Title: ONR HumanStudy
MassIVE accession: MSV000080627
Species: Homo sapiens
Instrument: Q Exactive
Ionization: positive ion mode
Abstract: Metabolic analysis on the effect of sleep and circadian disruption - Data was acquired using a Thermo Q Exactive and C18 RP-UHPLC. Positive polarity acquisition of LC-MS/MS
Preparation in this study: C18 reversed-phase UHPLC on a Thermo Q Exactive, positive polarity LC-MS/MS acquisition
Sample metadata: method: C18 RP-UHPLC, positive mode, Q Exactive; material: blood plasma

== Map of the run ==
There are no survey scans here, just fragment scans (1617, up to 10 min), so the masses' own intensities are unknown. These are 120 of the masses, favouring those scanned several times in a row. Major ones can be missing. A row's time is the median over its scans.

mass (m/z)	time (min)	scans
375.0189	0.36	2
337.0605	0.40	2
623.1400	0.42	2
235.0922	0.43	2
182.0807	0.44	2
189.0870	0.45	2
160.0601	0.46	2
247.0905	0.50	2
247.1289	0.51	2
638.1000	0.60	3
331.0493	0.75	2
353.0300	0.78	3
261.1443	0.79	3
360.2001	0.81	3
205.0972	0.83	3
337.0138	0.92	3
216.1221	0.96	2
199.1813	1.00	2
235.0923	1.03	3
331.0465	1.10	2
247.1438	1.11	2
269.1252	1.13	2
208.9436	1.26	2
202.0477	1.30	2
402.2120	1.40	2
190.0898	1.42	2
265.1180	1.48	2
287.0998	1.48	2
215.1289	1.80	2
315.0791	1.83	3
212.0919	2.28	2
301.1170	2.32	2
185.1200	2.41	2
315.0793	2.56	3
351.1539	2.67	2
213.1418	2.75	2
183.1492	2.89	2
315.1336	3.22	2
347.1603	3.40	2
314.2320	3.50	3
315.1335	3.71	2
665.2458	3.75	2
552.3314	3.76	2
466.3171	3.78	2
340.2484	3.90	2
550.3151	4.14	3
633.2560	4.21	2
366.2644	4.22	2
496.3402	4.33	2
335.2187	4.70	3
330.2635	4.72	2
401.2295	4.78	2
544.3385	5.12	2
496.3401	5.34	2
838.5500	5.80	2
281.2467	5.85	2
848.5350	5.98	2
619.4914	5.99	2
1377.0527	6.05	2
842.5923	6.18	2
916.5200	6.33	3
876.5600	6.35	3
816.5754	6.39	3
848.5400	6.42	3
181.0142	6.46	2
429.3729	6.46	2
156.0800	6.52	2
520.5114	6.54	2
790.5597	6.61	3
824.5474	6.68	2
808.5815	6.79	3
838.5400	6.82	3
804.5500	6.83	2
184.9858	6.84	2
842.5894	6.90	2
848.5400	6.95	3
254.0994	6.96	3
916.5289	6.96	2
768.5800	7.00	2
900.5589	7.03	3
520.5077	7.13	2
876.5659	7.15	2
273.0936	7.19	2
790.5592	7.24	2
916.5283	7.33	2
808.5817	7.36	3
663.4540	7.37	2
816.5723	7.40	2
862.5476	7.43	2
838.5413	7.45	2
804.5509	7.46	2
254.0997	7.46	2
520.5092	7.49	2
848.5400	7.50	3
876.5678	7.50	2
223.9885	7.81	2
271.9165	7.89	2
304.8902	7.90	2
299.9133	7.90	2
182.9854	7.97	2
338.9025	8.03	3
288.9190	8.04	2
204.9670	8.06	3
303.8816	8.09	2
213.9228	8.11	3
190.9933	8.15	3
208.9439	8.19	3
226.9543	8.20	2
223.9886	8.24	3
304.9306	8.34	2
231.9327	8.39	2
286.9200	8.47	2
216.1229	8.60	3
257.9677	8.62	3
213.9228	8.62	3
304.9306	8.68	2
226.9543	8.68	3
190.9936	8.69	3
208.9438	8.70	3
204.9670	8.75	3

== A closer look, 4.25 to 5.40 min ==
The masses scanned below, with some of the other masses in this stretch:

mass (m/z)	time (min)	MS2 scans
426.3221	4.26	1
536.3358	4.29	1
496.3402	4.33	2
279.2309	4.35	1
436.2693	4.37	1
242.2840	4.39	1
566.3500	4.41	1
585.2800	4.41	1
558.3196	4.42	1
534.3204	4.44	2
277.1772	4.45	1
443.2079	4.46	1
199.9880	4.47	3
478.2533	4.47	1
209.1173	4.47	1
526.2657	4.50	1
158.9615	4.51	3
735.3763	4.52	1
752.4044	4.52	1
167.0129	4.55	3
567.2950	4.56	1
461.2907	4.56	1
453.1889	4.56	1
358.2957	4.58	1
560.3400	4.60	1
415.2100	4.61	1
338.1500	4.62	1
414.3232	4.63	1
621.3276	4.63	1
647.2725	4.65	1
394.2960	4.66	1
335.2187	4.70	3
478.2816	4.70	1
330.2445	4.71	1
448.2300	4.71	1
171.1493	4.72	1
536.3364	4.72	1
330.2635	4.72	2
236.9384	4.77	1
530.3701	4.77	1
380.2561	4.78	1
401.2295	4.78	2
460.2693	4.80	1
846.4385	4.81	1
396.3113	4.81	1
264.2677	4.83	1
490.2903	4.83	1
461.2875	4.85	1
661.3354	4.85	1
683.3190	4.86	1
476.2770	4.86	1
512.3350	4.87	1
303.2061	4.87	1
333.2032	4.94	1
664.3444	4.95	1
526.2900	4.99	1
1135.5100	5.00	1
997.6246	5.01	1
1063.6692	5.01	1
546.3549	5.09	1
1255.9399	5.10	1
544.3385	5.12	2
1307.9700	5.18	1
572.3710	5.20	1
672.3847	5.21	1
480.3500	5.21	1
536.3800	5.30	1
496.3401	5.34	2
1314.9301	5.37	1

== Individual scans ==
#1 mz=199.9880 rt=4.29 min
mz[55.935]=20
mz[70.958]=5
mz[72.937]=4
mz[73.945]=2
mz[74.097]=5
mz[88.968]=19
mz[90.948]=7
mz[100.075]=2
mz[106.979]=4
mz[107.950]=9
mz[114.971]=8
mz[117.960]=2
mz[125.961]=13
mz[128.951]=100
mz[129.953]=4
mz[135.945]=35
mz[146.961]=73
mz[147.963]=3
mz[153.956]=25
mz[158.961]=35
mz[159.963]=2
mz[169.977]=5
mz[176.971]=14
Likely inorganic or metal-containing ion. Estimated probability 0.80.

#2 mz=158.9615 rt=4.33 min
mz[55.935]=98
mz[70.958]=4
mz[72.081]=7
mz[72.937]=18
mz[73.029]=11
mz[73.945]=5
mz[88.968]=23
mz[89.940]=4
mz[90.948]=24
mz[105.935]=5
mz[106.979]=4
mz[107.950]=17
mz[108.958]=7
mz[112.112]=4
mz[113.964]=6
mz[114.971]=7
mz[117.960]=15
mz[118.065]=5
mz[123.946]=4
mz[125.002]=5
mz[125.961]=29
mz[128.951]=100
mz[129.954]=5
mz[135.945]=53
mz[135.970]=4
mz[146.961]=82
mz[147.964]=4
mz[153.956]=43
Likely salt cluster ion. Estimated probability 0.80.

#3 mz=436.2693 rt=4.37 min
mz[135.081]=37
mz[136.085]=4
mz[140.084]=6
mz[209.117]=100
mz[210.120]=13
C24H38NO6+; most likely C24H34O6 as [M+NH4]+. No structure assigned. Estimated probability 0.97. Class: Benzene and substituted derivatives.
Fragment ions: 135.081: C9H11O+ | 209.117: C12H17O3+
Ranked candidates for C24H34O6 [M+NH4]+: CC(C)OCC(O)COc1ccc(C(C)(C)c2ccc(OCC(O)CO)cc2)cc1: 0.45 | not listed: 0.55

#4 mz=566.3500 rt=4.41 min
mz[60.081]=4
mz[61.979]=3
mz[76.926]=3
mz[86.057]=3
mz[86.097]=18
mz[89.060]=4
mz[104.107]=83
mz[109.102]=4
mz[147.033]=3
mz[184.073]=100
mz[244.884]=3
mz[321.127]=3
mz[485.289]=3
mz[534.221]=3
A weak lead: PC 19:1;O, C27H52NO9P, [M+H]+. Estimated probability 0.85.
Fragment ions: 60.081: C3H10N+ | 86.097: C5H12N+ | 89.060: C4H9O2+ | 104.107: C5H14NO+ | 184.073: C5H15NO4P+

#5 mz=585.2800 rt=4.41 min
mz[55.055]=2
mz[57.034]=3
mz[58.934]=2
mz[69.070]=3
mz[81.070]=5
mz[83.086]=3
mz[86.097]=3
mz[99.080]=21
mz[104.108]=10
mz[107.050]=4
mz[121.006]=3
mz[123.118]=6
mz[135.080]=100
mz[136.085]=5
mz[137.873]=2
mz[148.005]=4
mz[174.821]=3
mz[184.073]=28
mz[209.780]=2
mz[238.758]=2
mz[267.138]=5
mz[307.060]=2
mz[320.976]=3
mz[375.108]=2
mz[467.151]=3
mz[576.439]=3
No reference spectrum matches. No confident formula. Low-mass fragments fit 123.118 C9H15+, 104.108 C5H14NO+, 81.070 C6H9+.

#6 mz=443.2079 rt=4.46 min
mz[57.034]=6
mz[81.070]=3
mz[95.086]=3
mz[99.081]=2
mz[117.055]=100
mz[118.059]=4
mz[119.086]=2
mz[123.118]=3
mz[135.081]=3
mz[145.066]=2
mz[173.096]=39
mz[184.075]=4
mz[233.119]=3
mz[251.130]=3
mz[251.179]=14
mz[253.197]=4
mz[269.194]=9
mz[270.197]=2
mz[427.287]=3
Best ion formula, uncertain: C25H31O7+. Estimated probability 0.61.
Fragment ions: 57.034: C3H5O+ | 117.055: C5H9O3+ | 173.096: C12H13O+ | 251.179: C19H23+
Ranked candidates: CC(=O)OCC(COc1ccc(C(C)(C)c2ccc(OCC3CO3)cc2)cc1)OC(C)=O as [M+H]+: 0.20 | CC(=O)OCC(O)COc1ccc(C(C)(C)c2ccc(OCC(O)COC(C)=O)cc2)cc1 as [M+H-H2O]+: 0.11 | CC(=O)OCC(O)COc1ccc(C(C)(C)c2ccc(OCC(CO)OC(C)=O)cc2)cc1 as [M+H-H2O]+: 0.08 | not listed: 0.61

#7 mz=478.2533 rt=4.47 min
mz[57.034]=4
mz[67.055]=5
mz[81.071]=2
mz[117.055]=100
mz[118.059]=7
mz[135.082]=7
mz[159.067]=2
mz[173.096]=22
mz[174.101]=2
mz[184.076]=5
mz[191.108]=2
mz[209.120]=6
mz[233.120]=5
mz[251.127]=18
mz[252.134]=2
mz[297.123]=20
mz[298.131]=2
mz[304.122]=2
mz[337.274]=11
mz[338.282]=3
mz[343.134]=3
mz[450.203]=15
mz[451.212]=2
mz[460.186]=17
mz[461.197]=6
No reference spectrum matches. No confident formula. Low-mass fragments fit 117.055 C5H9O3+, 67.055 C5H7+.

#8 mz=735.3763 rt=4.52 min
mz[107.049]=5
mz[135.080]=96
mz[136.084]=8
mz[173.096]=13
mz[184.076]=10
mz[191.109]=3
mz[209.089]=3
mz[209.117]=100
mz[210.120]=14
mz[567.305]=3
Ion formula C42H55O11+; adduct and structure open. Estimated probability 0.96. Class: Benzene and substituted derivatives.
Fragment ions: 107.049: C7H7O+ | 135.080: C9H11O+ | 173.096: C12H13O+ | 209.117: C12H17O3+

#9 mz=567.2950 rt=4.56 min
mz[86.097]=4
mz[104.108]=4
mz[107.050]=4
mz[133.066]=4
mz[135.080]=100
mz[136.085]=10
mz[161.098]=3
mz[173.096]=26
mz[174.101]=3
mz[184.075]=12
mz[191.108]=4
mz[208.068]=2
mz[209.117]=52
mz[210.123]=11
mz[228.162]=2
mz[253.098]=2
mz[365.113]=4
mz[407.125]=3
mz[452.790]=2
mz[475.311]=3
Best ion formula, uncertain: C28H43N2O10+. Another ion of the same compound would help confirm this. Estimated probability 0.55.
Fragment ions: 104.108: C5H14NO+ | 135.080: C9H11O+ | 173.096: C12H13O+ | 184.075: C12H10NO+ | 209.117: C12H17O3+

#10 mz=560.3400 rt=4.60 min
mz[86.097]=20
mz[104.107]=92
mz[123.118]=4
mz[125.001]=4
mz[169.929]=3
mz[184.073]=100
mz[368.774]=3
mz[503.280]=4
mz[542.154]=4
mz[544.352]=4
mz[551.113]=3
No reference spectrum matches. No confident formula. Low-mass fragments fit 104.107 C5H14NO+, 86.097 C5H12N+.

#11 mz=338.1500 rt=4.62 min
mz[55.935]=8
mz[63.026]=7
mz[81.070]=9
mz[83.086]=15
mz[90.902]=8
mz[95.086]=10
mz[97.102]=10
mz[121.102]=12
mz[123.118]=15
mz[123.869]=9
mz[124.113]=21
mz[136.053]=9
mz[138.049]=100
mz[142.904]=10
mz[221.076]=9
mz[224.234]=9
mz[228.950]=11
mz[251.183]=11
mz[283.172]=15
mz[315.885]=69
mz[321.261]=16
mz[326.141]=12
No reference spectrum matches. No confident formula. Low-mass fragments fit 123.118 C9H15+, 121.102 C9H13+, 97.102 C7H13+, 95.086 C7H11+, 83.086 C6H11+, 81.070 C6H9+.

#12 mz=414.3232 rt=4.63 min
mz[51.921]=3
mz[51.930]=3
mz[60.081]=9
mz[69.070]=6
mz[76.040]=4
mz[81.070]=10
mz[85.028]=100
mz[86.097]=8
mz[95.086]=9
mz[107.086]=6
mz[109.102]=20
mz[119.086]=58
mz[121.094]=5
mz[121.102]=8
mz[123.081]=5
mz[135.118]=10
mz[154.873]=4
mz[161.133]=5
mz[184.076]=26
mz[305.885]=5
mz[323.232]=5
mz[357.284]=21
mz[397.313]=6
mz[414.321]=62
acylcarnitine; CAR 16:1;O; C23H43NO5; [M+H]+.
Fragment ions: 60.081: C3H10N+ | 69.070: C5H9+ | 76.040: C2H6NO2+ | 81.070: C6H9+ | 85.028: C4H5O2+ | 86.097: C5H12N+ | 95.086: C7H11+ | 107.086: C8H11+ | 119.086: C9H11+ | 121.102: C9H13+ | 123.081: C8H11O+ | 161.133: C12H17+ | 414.321: precursor

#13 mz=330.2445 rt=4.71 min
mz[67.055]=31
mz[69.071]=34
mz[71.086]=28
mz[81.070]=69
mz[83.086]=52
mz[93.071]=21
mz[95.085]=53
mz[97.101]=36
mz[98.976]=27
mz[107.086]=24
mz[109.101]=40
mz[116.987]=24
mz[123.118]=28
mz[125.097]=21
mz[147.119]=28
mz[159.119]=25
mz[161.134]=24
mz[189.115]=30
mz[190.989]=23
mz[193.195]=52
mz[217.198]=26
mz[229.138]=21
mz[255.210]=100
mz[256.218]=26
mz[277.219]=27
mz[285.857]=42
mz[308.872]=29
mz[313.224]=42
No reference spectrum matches. Ranked ion formulas (unconfirmed): C21H32NO2+, score 0.26. Low-mass fragments fit 109.101 C8H13+, 107.086 C8H11+, 97.101 C7H13+, 95.085 C7H11+, 93.071 C7H9+, 83.086 C6H11+, 81.070 C6H9+, 71.086 C5H11+, 69.071 C5H9+, 67.055 C5H7+.

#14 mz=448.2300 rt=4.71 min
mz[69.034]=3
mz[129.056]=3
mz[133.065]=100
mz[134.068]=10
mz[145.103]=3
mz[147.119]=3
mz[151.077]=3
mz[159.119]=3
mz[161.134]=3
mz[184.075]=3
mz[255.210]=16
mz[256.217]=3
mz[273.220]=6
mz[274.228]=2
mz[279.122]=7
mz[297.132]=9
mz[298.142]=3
Best ion formula, uncertain: C24H34NO7+. A better scan would help confirm this. Estimated probability 0.78.
Fragment ions: 133.065: C9H9O+ | 255.210: C19H27+ | 273.220: C19H29O+ | 279.122: C15H19O5+ | 297.132: C15H21O6+

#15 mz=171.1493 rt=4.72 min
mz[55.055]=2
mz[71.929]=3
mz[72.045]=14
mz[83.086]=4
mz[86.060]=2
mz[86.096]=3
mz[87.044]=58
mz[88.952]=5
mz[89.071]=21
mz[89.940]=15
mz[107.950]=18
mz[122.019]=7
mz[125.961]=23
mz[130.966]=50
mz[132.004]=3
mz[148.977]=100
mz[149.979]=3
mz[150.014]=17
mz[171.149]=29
Best ion formula, uncertain: C9H19N2O+. Much of the strong signal is not assigned to this ion.

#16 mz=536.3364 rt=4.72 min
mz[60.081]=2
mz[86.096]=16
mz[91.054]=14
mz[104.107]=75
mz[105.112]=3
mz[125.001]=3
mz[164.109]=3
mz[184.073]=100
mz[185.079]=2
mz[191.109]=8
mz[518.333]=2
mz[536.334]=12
A weak lead: LPC 18:2;O, C26H50NO8P, [M+H]+. Estimated probability 0.93.
Fragment ions: 86.096: C5H12N+ | 91.054: C7H7+ | 104.107: C5H14NO+ | 184.073: C5H15NO4P+ | 536.334: precursor

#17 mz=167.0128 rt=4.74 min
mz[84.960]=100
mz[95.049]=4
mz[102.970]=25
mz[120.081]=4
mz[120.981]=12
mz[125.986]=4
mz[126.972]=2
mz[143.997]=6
Likely inorganic or metal-containing ion. Estimated probability 0.80.

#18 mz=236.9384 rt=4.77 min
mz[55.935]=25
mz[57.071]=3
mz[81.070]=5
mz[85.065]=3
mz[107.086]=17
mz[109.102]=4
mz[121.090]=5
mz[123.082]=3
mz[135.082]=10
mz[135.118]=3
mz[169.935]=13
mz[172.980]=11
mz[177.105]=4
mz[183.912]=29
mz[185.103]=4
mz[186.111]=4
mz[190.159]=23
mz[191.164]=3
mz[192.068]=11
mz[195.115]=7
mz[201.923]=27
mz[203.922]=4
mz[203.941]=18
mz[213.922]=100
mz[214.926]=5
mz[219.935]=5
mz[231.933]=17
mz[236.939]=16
Likely inorganic or metal-containing ion. Estimated probability 0.80.

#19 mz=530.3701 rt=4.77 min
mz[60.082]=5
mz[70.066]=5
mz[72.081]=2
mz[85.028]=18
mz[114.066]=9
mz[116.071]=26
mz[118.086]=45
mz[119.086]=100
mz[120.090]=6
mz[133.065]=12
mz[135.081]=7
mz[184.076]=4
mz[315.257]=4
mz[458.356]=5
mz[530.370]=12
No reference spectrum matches. No confident formula. Low-mass fragments fit 135.081 C9H11O+, 119.086 C9H11+, 118.086 C5H12NO2+, 116.071 C5H10NO2+, 85.028 C4H5O2+, 70.066 C4H8N+, 60.082 C3H10N+.

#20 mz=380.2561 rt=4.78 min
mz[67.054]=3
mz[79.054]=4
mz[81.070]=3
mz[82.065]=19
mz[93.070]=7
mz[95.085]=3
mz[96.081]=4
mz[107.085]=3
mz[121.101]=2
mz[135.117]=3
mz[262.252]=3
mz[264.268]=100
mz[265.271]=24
Probably SPBP 18:1;O2, C18H38NO5P, as [M+H]+.

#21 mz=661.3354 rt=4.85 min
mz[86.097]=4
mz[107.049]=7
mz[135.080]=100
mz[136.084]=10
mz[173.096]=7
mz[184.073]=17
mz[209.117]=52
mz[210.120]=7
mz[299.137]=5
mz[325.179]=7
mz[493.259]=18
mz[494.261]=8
[M+H]+ of C39H48O9; best candidate, uncertain: CC(C)(c1ccc(OCC(O)CO)cc1)c1ccc(OCC(O)COc2ccc(C(C)(C)c3ccc(OCC(O)CO)cc3)cc2)cc1. Estimated probability 0.66. Class: Benzene and substituted derivatives.
Fragment ions: 107.049: C7H7O+ | 135.080: C9H11O+ | 173.096: C12H13O+ | 209.117: C12H17O3+ | 325.179: C21H25O3+ | 493.259: C30H37O6+
Ranked candidates for C39H48O9 [M+H]+: CC(C)(c1ccc(OCC(O)CO)cc1)c1ccc(OCC(O)COc2ccc(C(C)(C)c3ccc(OCC(O)CO)cc3)cc2)cc1: 0.66 | COC(O)COc1ccc(C(C)(C)c2ccc(OCC(O)COc3ccc(C(C)(C)c4ccc(OCC(O)OC)cc4)cc3)cc2)cc1: 0.11 | not listed: 0.23

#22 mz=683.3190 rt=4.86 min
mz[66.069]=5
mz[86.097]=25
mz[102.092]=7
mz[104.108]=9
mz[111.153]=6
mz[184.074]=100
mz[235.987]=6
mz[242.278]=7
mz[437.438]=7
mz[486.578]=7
Comes out with scan 21, and the two masses fit one molecule, C39H48O9, as [M+H]+ there and [M+Na]+ here. Going by this scan only: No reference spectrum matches. No confident formula. Low-mass fragments fit 104.108 C5H14NO+, 102.092 C5H12NO+, 86.097 C5H12N+.

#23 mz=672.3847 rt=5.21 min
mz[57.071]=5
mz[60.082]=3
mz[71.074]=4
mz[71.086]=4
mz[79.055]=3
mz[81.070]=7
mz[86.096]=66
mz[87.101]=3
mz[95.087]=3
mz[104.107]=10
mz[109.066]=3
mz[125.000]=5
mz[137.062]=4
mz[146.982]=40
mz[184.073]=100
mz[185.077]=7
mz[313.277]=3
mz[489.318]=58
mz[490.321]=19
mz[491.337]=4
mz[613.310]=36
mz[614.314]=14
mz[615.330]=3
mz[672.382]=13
Ion formula C32H60NNaO10P+; adduct and structure open. Estimated probability 0.99. Class: Glycerophospholipids.
Fragment ions: 57.071: C4H9+ | 71.086: C5H11+ | 81.070: C6H9+ | 86.096: C5H12N+ | 104.107: C5H14NO+ | 146.982: C2H5NaO4P+ | 613.310: C29H51NaO10P+ loss of C3H9N | 672.382: precursor

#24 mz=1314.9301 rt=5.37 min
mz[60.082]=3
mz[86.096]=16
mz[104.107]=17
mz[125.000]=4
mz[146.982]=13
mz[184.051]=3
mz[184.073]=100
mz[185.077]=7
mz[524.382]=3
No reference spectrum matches. No confident formula. Low-mass fragments fit 104.107 C5H14NO+, 86.096 C5H12N+.

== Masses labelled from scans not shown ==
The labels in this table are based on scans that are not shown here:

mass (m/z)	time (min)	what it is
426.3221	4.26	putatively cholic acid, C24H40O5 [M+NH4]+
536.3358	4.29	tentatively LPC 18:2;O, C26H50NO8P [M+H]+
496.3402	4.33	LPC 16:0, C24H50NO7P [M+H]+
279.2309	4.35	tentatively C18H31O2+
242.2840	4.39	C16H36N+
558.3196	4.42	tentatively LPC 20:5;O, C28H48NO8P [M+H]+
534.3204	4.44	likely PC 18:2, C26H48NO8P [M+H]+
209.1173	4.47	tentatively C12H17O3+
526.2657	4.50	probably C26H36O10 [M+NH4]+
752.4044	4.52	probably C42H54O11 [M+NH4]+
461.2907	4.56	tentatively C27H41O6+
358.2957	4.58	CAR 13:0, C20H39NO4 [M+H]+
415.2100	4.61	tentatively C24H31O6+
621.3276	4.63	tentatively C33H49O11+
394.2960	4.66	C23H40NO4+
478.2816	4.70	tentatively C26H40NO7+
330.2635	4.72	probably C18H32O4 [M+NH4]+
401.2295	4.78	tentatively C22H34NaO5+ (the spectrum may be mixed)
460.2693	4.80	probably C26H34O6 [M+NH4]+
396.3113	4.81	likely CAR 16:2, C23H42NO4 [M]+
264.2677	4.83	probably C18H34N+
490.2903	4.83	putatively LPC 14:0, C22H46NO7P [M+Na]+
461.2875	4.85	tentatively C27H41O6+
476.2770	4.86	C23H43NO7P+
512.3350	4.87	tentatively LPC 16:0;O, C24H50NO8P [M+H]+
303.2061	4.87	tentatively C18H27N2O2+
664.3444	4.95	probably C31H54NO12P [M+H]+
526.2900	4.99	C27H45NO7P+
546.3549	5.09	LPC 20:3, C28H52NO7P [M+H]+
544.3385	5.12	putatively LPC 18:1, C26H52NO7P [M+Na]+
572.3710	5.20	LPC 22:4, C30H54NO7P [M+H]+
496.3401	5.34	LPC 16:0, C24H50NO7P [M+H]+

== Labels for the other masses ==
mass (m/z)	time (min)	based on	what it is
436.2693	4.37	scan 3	probably C24H34O6 [M+NH4]+
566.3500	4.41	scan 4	tentatively PC 19:1;O, C27H52NO9P [M+H]+
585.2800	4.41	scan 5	unlabelled
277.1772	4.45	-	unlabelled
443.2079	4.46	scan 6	tentatively C25H31O7+
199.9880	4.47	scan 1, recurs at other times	probably an inorganic or metal-containing ion (perhaps background, or a peak's tail)
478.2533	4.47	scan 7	unlabelled
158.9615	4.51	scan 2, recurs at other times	probably a salt cluster ion (perhaps background, or a peak's tail)
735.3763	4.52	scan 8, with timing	probably [M+H]+ of the molecule that gives 752.4044 (C42H54O11)
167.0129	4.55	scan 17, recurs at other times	probably an inorganic or metal-containing ion (perhaps background, or a peak's tail)
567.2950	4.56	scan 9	tentatively C28H43N2O10+
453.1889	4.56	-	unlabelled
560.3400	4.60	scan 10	unlabelled
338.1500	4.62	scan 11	unlabelled
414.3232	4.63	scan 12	CAR 16:1;O, C23H43NO5 [M+H]+
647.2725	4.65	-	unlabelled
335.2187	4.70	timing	probably [M+Na]+ of the molecule that gives 330.2635 (C18H32O4)
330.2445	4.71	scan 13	unlabelled
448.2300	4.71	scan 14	tentatively C24H34NO7+
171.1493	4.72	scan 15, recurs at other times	tentatively C9H19N2O+ (the spectrum may be mixed) (perhaps background, or a peak's tail)
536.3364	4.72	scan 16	tentatively LPC 18:2;O, C26H50NO8P [M+H]+
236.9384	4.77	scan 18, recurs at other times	probably an inorganic or metal-containing ion (perhaps background, or a peak's tail)
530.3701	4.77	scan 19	unlabelled
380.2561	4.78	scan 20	likely SPBP 18:1;O2, C18H38NO5P [M+H]+
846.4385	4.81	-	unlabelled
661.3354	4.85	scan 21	tentatively CC(C)(c1ccc(OCC(O)CO)cc1)c1ccc(OCC(O)COc2ccc(C(C)(C)c3ccc(OCC(O)CO)cc3)cc2)cc1, C39H48O9 [M+H]+, usually a lab contaminant
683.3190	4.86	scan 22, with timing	probably [M+Na]+ of the molecule that gives 661.3354 (C39H48O9), usually a lab contaminant
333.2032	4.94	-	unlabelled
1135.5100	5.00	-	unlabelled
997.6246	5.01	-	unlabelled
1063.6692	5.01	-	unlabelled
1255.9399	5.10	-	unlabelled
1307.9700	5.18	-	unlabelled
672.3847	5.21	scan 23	C32H60NNaO10P+
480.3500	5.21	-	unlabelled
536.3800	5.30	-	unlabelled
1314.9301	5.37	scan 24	unlabelled

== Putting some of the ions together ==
- At 4.52 min, 2 masses probably come from one molecule, C42H54O11: 752.4044 [M+NH4]+ and 735.3763 [M+H]+.
- At 4.72 min, 2 masses probably come from one molecule, C18H32O4: 330.2635 [M+NH4]+ and 335.2187 [M+Na]+.
- At 4.85 min, 2 masses probably come from one molecule, tentatively CC(C)(c1ccc(OCC(O)CO)cc1)c1ccc(OCC(O)COc2ccc(C(C)(C)c3ccc(OCC(O)CO)cc3)cc2)cc1 (C39H48O9), usually a lab contaminant: 661.3354 [M+H]+ and 683.3190 [M+Na]+.